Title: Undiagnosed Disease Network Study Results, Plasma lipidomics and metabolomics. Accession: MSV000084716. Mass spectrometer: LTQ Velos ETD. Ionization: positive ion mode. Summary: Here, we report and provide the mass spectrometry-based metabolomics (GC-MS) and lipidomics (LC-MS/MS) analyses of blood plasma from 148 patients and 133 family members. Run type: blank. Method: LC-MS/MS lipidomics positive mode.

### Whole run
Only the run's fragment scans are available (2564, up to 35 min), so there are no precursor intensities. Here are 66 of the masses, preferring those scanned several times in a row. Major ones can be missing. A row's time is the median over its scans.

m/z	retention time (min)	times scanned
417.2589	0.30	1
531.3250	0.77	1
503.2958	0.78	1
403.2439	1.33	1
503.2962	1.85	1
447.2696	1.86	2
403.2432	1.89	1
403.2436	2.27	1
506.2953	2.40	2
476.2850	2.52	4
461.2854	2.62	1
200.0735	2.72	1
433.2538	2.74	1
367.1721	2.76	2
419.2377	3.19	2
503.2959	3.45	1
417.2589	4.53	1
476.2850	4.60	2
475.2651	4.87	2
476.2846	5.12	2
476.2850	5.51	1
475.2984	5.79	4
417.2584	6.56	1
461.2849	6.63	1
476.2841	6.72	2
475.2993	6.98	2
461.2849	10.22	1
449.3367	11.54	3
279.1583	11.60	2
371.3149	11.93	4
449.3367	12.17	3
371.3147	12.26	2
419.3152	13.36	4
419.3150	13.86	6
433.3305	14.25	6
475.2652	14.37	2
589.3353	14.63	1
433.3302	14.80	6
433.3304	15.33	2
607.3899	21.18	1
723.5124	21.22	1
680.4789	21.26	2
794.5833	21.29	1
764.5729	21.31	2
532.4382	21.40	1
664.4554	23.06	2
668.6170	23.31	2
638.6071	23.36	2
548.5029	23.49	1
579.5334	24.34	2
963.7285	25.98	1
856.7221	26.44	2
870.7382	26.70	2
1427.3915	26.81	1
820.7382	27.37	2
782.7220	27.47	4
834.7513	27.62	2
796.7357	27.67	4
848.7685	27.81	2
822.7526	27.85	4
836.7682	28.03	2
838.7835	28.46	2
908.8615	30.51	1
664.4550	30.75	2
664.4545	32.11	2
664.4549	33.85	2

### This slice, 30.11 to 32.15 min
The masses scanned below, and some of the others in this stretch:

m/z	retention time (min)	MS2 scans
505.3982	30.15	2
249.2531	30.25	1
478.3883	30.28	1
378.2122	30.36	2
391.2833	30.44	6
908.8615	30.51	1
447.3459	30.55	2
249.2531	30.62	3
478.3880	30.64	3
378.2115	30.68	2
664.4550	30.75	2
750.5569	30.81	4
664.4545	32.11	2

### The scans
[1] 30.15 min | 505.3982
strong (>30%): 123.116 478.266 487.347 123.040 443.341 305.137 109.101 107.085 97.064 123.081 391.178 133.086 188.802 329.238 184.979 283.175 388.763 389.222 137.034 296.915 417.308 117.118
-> Best ion formula, uncertain: C30H53N2O4+. A better scan would help confirm this.

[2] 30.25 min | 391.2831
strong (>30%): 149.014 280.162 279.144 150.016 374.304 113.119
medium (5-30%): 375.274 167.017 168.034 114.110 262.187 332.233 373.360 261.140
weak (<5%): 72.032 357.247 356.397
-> Composition C24H39O4+; not identified further. A better scan would help confirm this. Some main peaks are unassigned, so the spectrum may be mixed.

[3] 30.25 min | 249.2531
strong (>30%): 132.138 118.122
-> By mass alone: 132.138 C7H18NO+, 118.122 C6H16NO+.

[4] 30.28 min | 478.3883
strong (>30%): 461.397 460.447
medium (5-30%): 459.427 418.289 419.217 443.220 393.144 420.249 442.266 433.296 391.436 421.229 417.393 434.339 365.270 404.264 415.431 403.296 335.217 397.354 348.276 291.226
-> Best ion formula, uncertain: C29H52NO4+. A better scan would help confirm this. Some main peaks are unassigned, so the spectrum may be mixed.

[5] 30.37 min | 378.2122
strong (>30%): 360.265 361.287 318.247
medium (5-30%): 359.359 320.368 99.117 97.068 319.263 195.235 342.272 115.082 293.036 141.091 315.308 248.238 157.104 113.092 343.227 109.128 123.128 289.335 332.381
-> By mass alone: 141.091 C8H13O2+, 99.117 C7H15+.

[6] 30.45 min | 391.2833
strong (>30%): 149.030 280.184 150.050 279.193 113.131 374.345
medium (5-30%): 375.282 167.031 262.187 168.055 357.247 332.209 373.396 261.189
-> Best ion formula, uncertain: C24H39O4+. A better scan would help confirm this. Some main peaks are unassigned, so the spectrum may be mixed.

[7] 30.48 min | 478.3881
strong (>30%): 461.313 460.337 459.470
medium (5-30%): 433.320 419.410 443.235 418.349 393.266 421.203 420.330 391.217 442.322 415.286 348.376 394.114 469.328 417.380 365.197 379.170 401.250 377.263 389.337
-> Best ion formula, uncertain: C29H52NO4+. A better scan would help confirm this.

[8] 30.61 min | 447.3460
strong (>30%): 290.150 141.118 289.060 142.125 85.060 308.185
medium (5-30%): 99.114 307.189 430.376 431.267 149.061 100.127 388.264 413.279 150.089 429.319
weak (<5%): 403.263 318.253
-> Best ion formula, uncertain: C28H47O4+. A better scan would help confirm this. Some main peaks are unassigned, so the spectrum may be mixed.

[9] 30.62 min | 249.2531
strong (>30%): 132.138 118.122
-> By mass alone: 132.138 C7H18NO+, 118.122 C6H16NO+.

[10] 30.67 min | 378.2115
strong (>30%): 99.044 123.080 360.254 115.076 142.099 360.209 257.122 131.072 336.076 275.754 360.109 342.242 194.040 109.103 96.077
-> Best ion formula, uncertain: C17H32NO8+. A better scan would help confirm this.

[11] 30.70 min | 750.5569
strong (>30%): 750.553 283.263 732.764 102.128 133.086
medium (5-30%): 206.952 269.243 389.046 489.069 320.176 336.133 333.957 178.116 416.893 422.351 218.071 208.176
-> By mass alone: 133.086 C6H13O3+, 102.128 C6H16N+. Commonly read as 133.086 (polyethylene glycol unit), though other structures fit.

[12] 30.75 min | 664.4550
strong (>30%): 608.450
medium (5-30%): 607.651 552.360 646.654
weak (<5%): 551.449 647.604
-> Best ion formula, uncertain: C42H64O4P+. What was isolated is the M+1 isotope of that ion.

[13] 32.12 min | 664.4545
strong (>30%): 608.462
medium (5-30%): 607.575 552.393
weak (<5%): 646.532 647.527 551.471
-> Best ion formula, uncertain: C42H64O4P+. What was isolated is the M+1 isotope of that ion.

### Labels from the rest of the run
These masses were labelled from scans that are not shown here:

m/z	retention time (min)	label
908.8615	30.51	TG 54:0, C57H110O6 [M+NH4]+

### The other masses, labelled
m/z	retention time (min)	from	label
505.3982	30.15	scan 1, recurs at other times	tentatively C30H53N2O4+ (perhaps background, or a peak's tail)
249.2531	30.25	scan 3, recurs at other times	not assigned (perhaps background, or a peak's tail)
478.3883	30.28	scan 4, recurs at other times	tentatively C29H52NO4+ (the spectrum may be mixed) (perhaps background, or a peak's tail)
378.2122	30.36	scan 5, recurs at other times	not assigned (perhaps background, or a peak's tail)
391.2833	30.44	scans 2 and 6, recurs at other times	probably C24H39O4+ (the spectrum may be mixed) (perhaps background, or a peak's tail)
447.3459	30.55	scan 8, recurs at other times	tentatively C28H47O4+ (the spectrum may be mixed) (perhaps background, or a peak's tail)
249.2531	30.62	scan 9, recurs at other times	not assigned (perhaps background, or a peak's tail)
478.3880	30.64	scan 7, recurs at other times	tentatively C29H52NO4+ (perhaps background, or a peak's tail)
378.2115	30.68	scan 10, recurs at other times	tentatively C17H32NO8+ (perhaps background, or a peak's tail)
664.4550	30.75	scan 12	perhaps an isotope peak of C42H64O4P+
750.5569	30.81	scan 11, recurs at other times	not assigned (perhaps background, or a peak's tail)
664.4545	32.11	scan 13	perhaps an isotope peak of C42H64O4P+